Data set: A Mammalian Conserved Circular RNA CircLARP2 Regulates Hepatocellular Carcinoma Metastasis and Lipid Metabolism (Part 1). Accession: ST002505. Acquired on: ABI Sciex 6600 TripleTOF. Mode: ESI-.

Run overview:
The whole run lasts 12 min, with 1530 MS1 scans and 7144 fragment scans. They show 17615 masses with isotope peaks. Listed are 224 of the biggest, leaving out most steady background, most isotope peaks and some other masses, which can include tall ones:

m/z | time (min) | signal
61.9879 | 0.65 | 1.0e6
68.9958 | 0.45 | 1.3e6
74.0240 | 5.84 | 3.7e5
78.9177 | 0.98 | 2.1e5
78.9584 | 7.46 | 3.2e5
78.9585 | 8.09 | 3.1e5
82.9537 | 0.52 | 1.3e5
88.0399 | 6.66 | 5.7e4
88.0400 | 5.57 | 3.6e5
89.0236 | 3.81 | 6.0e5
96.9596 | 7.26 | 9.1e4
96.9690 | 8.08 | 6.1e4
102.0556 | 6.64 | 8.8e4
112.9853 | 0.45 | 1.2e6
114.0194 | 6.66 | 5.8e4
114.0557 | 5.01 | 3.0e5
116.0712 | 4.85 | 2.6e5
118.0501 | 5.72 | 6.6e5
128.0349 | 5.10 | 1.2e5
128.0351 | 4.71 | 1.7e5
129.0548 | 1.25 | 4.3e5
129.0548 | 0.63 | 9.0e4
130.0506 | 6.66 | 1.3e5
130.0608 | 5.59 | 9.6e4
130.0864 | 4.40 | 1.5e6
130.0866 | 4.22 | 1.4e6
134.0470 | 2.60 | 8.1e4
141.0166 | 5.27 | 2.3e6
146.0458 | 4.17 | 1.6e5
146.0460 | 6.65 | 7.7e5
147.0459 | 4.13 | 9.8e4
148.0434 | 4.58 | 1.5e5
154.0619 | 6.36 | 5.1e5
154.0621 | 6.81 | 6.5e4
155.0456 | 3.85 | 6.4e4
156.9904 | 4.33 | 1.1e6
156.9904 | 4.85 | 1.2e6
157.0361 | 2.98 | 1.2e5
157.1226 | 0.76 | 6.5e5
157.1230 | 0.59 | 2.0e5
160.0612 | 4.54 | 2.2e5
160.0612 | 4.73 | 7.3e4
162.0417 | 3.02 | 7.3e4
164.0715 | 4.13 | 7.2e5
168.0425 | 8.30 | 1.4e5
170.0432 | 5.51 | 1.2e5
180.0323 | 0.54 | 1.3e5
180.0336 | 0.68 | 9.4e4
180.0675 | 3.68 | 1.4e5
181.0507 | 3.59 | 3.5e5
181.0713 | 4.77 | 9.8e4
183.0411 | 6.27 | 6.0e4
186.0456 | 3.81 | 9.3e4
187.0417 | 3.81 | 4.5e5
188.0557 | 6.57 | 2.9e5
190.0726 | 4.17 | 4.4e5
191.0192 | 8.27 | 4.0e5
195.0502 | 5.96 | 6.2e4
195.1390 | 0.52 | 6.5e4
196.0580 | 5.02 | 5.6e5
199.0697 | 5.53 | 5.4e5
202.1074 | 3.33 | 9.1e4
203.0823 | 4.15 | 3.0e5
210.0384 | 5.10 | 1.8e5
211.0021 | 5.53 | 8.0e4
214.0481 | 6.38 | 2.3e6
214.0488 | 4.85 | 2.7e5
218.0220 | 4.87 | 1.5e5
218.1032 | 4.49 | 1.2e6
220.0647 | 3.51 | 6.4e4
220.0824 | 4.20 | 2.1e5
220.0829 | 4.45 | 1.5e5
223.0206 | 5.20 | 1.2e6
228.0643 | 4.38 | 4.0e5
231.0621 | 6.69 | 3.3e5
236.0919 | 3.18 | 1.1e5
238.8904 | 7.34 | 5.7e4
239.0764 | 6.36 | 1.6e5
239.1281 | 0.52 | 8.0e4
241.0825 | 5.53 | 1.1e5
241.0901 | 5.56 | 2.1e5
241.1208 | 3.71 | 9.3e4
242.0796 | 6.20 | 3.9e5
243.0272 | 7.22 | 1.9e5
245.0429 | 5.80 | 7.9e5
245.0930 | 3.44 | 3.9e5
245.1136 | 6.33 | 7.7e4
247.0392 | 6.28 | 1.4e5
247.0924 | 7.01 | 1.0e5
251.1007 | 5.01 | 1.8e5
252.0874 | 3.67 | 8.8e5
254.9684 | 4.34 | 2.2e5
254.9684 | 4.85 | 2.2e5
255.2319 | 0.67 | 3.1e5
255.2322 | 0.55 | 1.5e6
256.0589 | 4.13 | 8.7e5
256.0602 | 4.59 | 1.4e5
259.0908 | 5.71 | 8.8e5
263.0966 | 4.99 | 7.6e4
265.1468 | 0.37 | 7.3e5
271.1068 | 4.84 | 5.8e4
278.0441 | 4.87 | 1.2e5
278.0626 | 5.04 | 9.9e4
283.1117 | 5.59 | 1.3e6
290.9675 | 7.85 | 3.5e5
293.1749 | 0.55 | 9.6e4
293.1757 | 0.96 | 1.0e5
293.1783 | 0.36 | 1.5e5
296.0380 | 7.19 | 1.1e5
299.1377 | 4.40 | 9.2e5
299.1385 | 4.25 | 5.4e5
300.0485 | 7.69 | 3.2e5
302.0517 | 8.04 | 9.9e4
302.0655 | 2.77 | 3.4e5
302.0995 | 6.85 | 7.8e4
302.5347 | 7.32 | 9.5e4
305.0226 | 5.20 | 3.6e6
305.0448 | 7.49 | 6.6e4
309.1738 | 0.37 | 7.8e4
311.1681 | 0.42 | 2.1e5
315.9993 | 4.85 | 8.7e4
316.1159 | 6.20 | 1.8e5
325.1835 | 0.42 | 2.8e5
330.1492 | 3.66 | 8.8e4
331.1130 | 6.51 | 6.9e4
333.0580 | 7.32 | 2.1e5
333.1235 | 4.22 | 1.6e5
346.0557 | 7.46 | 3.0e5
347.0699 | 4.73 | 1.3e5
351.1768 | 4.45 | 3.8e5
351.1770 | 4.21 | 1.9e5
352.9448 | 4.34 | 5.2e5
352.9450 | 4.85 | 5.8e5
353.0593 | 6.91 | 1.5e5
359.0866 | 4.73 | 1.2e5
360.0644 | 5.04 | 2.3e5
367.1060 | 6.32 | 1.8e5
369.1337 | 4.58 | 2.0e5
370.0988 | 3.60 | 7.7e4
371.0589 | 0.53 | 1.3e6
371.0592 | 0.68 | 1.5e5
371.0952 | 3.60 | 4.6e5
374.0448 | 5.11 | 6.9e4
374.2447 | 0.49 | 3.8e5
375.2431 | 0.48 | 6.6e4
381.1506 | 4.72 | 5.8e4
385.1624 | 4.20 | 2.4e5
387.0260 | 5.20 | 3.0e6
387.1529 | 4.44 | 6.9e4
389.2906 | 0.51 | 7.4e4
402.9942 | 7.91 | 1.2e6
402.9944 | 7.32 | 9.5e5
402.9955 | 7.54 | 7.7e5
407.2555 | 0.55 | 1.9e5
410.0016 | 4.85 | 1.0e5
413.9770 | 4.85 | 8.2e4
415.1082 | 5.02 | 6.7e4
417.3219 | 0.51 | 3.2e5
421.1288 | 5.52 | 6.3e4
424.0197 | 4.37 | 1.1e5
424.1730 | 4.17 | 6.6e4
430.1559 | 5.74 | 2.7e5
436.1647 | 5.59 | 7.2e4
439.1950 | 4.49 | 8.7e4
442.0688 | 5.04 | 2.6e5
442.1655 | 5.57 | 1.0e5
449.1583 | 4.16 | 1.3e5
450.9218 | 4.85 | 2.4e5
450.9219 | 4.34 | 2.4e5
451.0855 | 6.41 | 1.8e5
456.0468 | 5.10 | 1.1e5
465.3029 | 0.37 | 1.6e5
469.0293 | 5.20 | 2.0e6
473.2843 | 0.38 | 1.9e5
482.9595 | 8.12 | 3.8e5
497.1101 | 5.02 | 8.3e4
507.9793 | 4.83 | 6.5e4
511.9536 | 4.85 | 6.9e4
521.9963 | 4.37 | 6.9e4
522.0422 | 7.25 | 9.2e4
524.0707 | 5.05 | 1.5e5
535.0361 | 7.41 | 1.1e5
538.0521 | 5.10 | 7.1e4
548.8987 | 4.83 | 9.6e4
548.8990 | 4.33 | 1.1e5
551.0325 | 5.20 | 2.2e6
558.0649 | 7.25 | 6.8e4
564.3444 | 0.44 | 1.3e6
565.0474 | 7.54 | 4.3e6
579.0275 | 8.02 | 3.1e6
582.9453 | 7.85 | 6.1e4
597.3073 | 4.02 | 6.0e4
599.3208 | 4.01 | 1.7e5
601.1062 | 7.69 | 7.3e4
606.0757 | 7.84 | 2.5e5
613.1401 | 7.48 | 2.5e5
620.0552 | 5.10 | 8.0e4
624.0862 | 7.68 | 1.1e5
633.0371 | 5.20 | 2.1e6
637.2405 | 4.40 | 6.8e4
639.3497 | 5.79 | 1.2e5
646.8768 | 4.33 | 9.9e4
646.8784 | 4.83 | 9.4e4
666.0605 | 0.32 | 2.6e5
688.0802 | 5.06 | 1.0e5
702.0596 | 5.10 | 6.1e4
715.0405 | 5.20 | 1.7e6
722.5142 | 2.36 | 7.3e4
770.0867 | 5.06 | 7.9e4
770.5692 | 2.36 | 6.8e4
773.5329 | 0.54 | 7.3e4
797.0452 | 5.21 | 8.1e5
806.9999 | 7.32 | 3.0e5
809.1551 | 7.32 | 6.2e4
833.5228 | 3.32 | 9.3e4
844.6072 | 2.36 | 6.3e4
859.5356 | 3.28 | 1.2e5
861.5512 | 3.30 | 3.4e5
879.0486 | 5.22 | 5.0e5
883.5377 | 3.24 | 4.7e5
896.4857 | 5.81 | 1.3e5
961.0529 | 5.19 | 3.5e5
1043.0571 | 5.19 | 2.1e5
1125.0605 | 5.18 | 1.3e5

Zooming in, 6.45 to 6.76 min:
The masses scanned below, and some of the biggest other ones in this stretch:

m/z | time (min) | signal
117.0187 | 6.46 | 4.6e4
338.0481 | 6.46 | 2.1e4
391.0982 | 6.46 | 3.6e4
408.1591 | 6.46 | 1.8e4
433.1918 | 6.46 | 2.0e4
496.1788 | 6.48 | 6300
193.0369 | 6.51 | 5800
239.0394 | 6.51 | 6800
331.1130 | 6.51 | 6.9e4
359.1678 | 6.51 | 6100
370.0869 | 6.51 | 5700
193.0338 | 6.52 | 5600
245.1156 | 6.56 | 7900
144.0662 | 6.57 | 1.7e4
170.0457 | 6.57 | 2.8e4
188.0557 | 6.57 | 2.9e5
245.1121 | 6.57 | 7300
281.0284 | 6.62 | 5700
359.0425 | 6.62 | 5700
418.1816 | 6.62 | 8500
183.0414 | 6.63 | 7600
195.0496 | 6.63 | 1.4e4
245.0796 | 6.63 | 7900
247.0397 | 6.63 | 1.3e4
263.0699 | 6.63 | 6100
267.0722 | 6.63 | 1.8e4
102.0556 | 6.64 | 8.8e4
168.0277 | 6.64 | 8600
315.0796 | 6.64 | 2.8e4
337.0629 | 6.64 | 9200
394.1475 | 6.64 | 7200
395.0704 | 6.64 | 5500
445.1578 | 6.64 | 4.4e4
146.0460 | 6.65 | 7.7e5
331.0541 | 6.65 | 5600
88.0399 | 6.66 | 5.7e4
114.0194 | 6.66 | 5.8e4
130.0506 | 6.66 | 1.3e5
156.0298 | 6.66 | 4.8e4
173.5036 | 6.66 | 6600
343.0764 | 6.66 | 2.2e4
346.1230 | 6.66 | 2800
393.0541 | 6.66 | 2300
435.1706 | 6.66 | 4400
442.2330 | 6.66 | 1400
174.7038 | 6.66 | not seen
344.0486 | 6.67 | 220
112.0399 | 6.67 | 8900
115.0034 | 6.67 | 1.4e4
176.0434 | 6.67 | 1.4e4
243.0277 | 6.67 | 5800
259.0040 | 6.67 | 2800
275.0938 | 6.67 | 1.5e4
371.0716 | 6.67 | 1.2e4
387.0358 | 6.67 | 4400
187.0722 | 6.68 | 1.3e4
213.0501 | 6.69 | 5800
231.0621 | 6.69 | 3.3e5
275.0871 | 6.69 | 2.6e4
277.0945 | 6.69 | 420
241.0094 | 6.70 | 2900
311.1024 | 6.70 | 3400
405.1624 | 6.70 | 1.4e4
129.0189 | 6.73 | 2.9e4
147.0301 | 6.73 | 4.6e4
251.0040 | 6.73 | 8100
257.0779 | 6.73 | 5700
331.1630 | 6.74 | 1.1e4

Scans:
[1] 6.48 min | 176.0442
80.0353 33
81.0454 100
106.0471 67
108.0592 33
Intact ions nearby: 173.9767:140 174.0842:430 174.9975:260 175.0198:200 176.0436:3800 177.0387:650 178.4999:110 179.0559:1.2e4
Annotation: Likely histidine, NC(Cc1c[nH]cn1)C(=O)O (C6H9N3O2, [M+Na-2H]-). Another ion of the same compound would help confirm this. Confidence 0.84.
Peaks: 81.0454 C4H5N2- from *Cc1c[nH]cn1

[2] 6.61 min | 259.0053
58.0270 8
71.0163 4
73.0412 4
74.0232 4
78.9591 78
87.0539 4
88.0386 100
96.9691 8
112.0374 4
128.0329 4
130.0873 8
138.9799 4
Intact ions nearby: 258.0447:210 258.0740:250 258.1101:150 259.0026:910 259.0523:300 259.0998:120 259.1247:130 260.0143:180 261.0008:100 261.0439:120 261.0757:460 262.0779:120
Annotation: Likely inorganic or metal-containing ion. This scan alone may not settle the call. Confidence 0.78.

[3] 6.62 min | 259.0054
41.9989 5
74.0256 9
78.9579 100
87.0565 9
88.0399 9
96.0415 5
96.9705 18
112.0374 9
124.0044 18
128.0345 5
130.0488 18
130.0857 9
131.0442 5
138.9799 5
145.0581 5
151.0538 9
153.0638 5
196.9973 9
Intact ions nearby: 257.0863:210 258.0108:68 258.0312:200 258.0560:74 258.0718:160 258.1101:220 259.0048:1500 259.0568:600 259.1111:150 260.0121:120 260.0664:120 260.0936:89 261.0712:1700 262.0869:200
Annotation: Low-mass fragments fit 74.0256 C2H4NO2-.

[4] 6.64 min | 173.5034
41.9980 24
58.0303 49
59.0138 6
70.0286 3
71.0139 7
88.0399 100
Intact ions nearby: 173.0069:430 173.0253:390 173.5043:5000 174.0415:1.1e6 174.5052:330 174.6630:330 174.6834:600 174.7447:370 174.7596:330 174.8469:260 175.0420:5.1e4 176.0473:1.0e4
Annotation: Not annotated. The spectrum may be mixed.

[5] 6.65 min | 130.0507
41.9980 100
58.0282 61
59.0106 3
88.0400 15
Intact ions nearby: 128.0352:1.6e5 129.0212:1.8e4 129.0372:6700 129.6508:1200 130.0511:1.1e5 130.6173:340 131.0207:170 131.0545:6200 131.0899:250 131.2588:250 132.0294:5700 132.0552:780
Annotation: The ion is C5H8NO3-. Confidence 1.00. Class: Carboxylic acids and derivatives.
Peaks: 41.9980 CNO-; 88.0400 C3H6NO2-

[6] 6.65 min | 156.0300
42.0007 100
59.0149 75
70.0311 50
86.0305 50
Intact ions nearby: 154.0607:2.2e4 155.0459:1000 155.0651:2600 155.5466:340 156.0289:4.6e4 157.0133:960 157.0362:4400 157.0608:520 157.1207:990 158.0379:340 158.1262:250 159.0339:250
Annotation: Best ion formula, uncertain: C6H6NO4-. Some main peaks are unassigned, so the spectrum may be mixed.

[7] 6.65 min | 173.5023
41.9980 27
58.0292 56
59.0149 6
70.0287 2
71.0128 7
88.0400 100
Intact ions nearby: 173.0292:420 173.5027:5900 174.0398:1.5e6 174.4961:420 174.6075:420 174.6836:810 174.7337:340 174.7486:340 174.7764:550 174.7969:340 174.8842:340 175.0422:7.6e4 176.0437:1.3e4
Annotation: No confident match or formula. The spectrum may be mixed.

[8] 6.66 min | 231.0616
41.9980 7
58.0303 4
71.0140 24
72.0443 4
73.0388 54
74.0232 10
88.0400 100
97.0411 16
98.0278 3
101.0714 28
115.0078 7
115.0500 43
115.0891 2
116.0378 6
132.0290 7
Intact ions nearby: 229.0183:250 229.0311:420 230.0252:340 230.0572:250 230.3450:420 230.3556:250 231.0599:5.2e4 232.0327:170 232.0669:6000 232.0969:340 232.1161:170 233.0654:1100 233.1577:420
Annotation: [M-H]- of C8H12N2O6; probably 2-[(2-acetamidoacetyl)amino]butanedioic acid, CC(=O)NCC(=O)NC(CC(=O)O)C(=O)O or a near isomer. Confidence 0.74. Class: Carboxylic acids and derivatives.
Peaks: 41.9980 CNO-; 58.0303 C2H4NO-; 71.0140 C3H3O2-; 72.0443 C3H6NO-; 88.0400 C3H6NO2-; 97.0411 C4H5N2O-; 101.0714 C4H9N2O-; 115.0500 C4H7N2O2-; 132.0290 C4H6NO4-

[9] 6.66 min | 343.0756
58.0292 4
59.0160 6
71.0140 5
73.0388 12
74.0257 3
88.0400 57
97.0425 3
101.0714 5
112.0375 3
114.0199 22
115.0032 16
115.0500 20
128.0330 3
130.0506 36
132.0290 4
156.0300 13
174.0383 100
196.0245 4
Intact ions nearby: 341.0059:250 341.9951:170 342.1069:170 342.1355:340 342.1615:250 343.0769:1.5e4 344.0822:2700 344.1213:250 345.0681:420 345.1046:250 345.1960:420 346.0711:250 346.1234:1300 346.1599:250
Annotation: Likely formula C10H16N2O7 ([M-H+HCOONa]-, ion C11H16N2NaO9-). Another ion of the same compound would help confirm this. Confidence 0.86.
Peaks: 58.0292 C2H4NO-; 71.0140 C3H3O2-; 88.0400 C3H6NO2-; 101.0714 C4H9N2O-; 114.0199 C4H4NO3-; 115.0032 C4H3O4-; 130.0506 C5H8NO3-; 156.0300 C6H6NO4-; 174.0383 C4H9NNaO5-; 196.0245 C8H6NO5-

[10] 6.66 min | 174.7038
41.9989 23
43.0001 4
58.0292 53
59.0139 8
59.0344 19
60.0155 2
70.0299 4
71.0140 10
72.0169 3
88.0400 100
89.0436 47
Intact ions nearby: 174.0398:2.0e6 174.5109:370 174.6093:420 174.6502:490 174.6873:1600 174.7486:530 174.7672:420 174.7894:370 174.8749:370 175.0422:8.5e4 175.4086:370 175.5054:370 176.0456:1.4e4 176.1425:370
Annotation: Unassigned.

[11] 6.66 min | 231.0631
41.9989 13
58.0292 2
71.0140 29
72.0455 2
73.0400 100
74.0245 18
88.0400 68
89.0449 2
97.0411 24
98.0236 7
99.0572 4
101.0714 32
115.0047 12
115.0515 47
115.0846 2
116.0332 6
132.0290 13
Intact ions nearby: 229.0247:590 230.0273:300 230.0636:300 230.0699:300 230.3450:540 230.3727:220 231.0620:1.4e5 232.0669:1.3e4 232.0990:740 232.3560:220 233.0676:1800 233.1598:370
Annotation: [M-H]- of C8H12N2O6; probably 2-[(2-acetamidoacetyl)amino]butanedioic acid, CC(=O)NCC(=O)NC(CC(=O)O)C(=O)O or a near isomer. Confidence 0.74. Class: Carboxylic acids and derivatives.
Peaks: 41.9989 CNO-; 71.0140 C3H3O2-; 73.0400 C2H5N2O-; 74.0245 C2H4NO2-; 88.0400 C3H6NO2-; 97.0411 C4H5N2O-; 98.0236 C4H4NO2-; 101.0714 C4H9N2O-; 115.0047 C4H3O4-; 115.0515 C4H7N2O2-; 132.0290 C4H6NO4-

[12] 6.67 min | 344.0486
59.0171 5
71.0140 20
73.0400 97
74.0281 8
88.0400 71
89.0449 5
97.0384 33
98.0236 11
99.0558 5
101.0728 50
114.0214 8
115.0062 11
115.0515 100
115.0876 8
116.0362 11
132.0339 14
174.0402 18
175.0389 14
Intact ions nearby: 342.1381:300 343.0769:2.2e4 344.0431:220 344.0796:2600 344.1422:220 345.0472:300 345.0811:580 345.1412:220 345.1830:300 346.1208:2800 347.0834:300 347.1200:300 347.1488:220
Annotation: Low-mass fragments fit 115.0876 C5H11N2O-, 101.0728 C4H9N2O-, 88.0400 C3H6NO2-, 73.0400 C2H5N2O-, 71.0140 C3H3O2-.

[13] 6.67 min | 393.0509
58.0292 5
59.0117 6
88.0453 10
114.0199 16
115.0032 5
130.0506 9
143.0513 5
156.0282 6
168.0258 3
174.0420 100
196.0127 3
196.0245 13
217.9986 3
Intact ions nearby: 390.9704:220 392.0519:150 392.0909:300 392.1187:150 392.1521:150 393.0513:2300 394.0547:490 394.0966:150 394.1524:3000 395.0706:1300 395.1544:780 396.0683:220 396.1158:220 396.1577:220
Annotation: Low-mass fragments fit 130.0506 C5H8NO3-, 114.0199 C4H4NO3-.

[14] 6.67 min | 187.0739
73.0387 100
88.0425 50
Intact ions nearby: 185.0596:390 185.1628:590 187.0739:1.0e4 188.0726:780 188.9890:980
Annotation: The ion is C7H11N2O4-. This scan alone may not settle the call. Some main peaks are unassigned, so the spectrum may be mixed.

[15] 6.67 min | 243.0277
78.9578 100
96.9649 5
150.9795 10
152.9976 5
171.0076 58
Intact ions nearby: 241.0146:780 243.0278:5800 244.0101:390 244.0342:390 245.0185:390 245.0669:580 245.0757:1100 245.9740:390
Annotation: Likely formula C6H13O8P ([M-H]-, ion C6H12O8P-). This scan alone may not settle the call. Confidence 0.71.
Chance of each structure for C6H13O8P [M-H]-: Rhamnulose 1-phosphate, CC(O)C(O)C(O)C(=O)COP(=O)(O)O: 0.23; O=CCC(O)C(O)C(O)COP(=O)(O)O: 0.03; something else: 0.74
Peaks: 78.9578 O3P-; 150.9795 C3H4O5P-; 171.0076 C3H8O6P-

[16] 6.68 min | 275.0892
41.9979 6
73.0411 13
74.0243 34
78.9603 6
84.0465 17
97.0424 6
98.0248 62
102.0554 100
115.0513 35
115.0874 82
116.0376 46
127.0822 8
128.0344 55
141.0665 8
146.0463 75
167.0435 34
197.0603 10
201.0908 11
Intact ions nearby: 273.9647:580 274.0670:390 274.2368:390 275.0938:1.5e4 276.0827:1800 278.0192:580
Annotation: The ion is C10H15N2O7-. Confidence 1.00. Class: Carboxylic acids and derivatives.
Peaks: 41.9979 CNO-; 73.0411 C2H5N2O-; 74.0243 C2H4NO2-; 84.0465 C4H6NO-; 98.0248 C4H4NO2-; 102.0554 C4H8NO2-; 115.0513 C4H7N2O2-; 115.0874 C5H11N2O-; 116.0376 C7H4N2-•; 128.0344 C5H6NO3-; 141.0665 C6H9N2O2-; 146.0463 C5H8NO4-

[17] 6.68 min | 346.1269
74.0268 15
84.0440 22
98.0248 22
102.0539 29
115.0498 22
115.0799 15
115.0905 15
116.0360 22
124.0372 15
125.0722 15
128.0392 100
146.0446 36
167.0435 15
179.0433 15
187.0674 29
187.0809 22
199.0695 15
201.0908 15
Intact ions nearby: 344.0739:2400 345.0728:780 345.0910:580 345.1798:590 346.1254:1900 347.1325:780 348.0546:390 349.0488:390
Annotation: Low-mass fragments fit 98.0248 C4H4NO2-.

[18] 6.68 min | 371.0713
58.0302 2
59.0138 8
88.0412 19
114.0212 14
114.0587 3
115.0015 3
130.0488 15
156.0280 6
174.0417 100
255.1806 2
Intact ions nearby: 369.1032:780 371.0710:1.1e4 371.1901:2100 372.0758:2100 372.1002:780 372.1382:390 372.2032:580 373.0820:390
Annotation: Tentatively PyroGlu-Glu, O=C(O)CCC(NC(=O)C1CCC(=O)N1)C(=O)O or a related isomer (C10H14N2O6, [M+CF3COO]-). Confidence 0.55. Class: Carboxylic acids and derivatives. Another ion of the same compound would help confirm this.
Peaks: 59.0138 C2H3O2-; 88.0412 C3H6NO2-; 114.0212 CH5FNO4-; 130.0488 C3H7F3NO-; 156.0280 C4H5F3NO2-

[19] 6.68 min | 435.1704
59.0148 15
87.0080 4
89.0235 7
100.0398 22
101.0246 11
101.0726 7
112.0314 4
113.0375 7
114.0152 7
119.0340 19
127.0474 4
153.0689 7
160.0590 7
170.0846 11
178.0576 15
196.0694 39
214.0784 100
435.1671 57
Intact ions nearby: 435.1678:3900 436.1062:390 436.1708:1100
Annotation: Low-mass fragments fit 101.0726 C4H9N2O-, 101.0246 C4H5O3-, 89.0235 C3H5O3-, 59.0148 C2H3O2-.

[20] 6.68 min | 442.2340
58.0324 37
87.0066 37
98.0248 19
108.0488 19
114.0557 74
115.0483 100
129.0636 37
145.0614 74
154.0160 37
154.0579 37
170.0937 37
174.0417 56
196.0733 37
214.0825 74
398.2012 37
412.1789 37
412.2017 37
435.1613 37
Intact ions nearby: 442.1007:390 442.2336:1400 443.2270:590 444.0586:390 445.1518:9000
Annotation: Low-mass fragments fit 145.0614 C5H9N2O3-, 114.0557 C5H8NO2-, 98.0248 C4H4NO2-.

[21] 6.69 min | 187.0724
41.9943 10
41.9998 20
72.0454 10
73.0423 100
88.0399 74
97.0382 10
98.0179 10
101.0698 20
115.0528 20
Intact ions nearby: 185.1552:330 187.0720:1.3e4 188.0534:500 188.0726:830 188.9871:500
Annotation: Likely formula C7H12N2O4 ([M-H]-, ion C7H11N2O4-).

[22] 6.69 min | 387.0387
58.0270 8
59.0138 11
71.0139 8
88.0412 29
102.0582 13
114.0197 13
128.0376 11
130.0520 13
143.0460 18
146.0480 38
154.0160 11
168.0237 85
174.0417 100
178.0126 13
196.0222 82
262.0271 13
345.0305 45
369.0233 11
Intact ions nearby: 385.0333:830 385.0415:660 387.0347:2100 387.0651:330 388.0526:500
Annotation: Low-mass fragments fit 114.0197 C4H4NO3-, 88.0412 C3H6NO2-, 71.0139 C3H3O2-, 59.0138 C2H3O2-.

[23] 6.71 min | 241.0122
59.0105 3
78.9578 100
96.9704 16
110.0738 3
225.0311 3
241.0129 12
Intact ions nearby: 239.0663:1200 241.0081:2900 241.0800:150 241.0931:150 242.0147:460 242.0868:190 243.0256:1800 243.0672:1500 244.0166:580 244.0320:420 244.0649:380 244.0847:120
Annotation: Likely formula C6H11O8P ([M-H]-, ion C6H10O8P-). Confidence 0.85.
Peaks: 78.9578 O3P-; 96.9704 H2O4P-; 241.0129 C6H10O8P- (precursor)

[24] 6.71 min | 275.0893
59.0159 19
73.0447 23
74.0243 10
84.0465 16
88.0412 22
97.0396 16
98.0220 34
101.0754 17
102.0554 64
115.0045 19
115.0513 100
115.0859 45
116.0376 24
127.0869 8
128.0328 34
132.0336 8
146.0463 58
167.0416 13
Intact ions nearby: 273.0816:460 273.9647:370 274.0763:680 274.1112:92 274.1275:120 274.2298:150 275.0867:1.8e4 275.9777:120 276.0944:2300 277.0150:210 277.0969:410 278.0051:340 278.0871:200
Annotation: The ion is C10H15N2O7-. Confidence 1.00. Class: Carboxylic acids and derivatives.
Peaks: 74.0243 C2H4NO2-; 84.0465 C4H6NO-; 88.0412 C3H6NO2-; 97.0396 C4H5N2O-; 102.0554 C4H8NO2-; 115.0045 C4H3O4-; 115.0513 C4H7N2O2-; 116.0376 C7H4N2-•; 127.0869 C6H11N2O-; 146.0463 C5H8NO4-

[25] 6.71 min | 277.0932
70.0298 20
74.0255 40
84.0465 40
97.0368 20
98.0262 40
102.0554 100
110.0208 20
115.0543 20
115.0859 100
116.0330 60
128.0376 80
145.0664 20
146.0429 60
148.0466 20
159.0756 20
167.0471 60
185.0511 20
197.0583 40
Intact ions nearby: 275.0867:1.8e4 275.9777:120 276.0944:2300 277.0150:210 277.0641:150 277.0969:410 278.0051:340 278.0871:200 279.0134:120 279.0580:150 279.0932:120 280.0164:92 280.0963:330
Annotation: Low-mass fragments fit 102.0554 C4H8NO2-, 84.0465 C4H6NO-, 74.0255 C2H4NO2-, 70.0298 C3H4NO-. Commonly read as 74.0255 (glycinate), though other structures fit.

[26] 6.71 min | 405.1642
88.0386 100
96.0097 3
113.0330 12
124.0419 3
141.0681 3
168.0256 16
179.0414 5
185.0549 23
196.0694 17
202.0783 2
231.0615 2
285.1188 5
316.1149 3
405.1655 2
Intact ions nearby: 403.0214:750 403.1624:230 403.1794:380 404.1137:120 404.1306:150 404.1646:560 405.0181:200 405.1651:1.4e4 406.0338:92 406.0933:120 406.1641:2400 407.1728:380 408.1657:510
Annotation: Likely formula C15H26N4O9 ([M-H]-, ion C15H25N4O9-). Confidence 0.98.
Chance of each structure for C15H26N4O9 [M-H]-: CC(=O)NC1C(NC(=O)CC(N)C(=O)NC(C)C(=O)O)OC(CO)C(O)C1O (in silico): 0.16; something else: 0.84

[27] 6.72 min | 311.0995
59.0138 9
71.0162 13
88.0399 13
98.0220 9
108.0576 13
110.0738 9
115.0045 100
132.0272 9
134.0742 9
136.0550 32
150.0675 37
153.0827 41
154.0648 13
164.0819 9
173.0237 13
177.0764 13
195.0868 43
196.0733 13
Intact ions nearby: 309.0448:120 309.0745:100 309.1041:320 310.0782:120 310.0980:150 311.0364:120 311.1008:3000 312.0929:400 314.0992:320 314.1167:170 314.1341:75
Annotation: Low-mass fragments fit 115.0045 C4H3O4-, 88.0399 C3H6NO2-, 59.0138 C2H3O2-.

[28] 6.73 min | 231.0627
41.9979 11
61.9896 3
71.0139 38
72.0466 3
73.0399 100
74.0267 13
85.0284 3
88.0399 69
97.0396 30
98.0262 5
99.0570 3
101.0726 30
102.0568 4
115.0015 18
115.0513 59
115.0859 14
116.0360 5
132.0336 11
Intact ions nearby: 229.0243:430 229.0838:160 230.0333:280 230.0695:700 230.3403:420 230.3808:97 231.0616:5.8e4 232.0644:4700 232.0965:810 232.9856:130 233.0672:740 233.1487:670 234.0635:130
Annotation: [M-H]- of C8H12N2O6; probably 2-[(2-acetamidoacetyl)amino]butanedioic acid, CC(=O)NCC(=O)NC(CC(=O)O)C(=O)O or a near isomer. Confidence 0.74. Class: Carboxylic acids and derivatives.
Peaks: 41.9979 CNO-; 71.0139 C3H3O2-; 73.0399 C2H5N2O-; 88.0399 C3H6NO2-; 97.0396 C4H5N2O-; 101.0726 C4H9N2O-; 102.0568 C4H8NO2-; 115.0513 C4H7N2O2-; 116.0360 C4H6NO3-; 132.0336 C7H4N2O-•

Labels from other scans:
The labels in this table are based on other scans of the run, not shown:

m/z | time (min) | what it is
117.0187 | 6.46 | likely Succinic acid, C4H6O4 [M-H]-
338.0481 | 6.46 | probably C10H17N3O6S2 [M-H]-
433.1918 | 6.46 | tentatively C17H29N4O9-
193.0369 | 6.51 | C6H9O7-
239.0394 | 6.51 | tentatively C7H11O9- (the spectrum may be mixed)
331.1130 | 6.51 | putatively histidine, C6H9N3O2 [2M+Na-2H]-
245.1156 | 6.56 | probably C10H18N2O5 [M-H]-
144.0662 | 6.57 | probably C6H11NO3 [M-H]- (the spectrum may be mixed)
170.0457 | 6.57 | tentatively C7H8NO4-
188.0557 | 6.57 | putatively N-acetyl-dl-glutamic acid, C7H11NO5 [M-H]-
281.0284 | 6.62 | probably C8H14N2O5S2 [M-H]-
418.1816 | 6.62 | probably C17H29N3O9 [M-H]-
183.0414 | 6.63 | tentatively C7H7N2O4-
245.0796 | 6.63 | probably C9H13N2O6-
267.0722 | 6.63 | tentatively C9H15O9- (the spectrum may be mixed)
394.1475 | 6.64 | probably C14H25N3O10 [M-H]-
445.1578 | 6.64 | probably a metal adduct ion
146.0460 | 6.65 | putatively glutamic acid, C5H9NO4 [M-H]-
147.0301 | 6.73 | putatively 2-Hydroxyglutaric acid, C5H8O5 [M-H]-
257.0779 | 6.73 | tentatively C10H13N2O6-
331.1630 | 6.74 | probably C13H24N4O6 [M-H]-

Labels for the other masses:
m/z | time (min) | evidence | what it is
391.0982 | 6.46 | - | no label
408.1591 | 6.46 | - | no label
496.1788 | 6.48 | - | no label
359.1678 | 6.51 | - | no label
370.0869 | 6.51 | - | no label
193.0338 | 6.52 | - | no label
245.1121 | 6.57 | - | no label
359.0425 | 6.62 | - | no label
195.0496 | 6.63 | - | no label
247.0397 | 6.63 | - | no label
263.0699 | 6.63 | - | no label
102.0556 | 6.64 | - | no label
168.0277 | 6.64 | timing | probably [M+Na-2H]- of the molecule that gives 146.0460 (putatively glutamic acid)
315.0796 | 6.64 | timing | probably [2M+Na-2H]- of the molecule that gives 146.0460 (putatively glutamic acid)
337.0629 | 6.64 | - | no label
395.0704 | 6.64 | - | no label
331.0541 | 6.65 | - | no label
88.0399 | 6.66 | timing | probably an in-source fragment of the molecule that gives 130.0506 (C5H8NO3-)
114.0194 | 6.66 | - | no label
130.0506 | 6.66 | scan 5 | C5H8NO3-
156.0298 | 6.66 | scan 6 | tentatively C6H6NO4- (the spectrum may be mixed)
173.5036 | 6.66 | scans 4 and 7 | no label
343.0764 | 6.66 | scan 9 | probably C10H16N2O7 [M-H+HCOONa]-
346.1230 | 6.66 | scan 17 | no label
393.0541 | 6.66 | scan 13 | no label
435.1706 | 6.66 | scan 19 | no label
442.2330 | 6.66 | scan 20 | no label
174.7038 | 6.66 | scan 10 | no label
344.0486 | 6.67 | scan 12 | no label
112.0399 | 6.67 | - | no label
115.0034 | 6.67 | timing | probably an in-source fragment of the molecule that gives 343.0764 (C10H16N2O7)
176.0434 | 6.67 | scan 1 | likely histidine, C6H9N3O2 [M+Na-2H]-
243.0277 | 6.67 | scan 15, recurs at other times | probably C6H13O8P [M-H]- (perhaps background, or a peak's tail)
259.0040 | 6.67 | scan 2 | probably an inorganic or metal-containing ion
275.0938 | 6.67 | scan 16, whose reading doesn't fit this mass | no label
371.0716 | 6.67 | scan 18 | tentatively PyroGlu-Glu or an isomer, C10H14N2O6 [M+CF3COO]-
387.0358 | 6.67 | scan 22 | no label
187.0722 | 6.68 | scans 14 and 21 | probably C7H12N2O4 [M-H]-
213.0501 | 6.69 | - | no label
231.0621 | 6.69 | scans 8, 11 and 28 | likely 2-[(2-acetamidoacetyl)amino]butanedioic acid or an isomer, C8H12N2O6 [M-H]-
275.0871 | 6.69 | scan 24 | C10H15N2O7-
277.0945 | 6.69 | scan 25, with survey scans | probably an isotope peak of 275.0871
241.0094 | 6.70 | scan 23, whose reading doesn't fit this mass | no label
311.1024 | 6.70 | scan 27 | no label
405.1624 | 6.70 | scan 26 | probably C15H26N4O9 [M-H]-
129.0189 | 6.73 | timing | probably [M-H-H2O]- of the molecule that gives 147.0301 (putatively 2-Hydroxyglutaric acid)
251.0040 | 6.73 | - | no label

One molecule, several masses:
- At 6.65 min, 3 masses probably come from one molecule, putatively glutamic acid (C5H9NO4): 146.0460 [M-H]-, 168.0277 [M+Na-2H]- and 315.0796 [2M+Na-2H]-.
- At 6.66 min, 2 masses probably come from one molecule, C10H16N2O7: 343.0764 [M-H+HCOONa]- and 115.0034 fragment.
- At 6.73 min, 2 masses probably come from one molecule, putatively 2-Hydroxyglutaric acid (C5H8O5): 147.0301 [M-H]- and 129.0189 [M-H-H2O]-.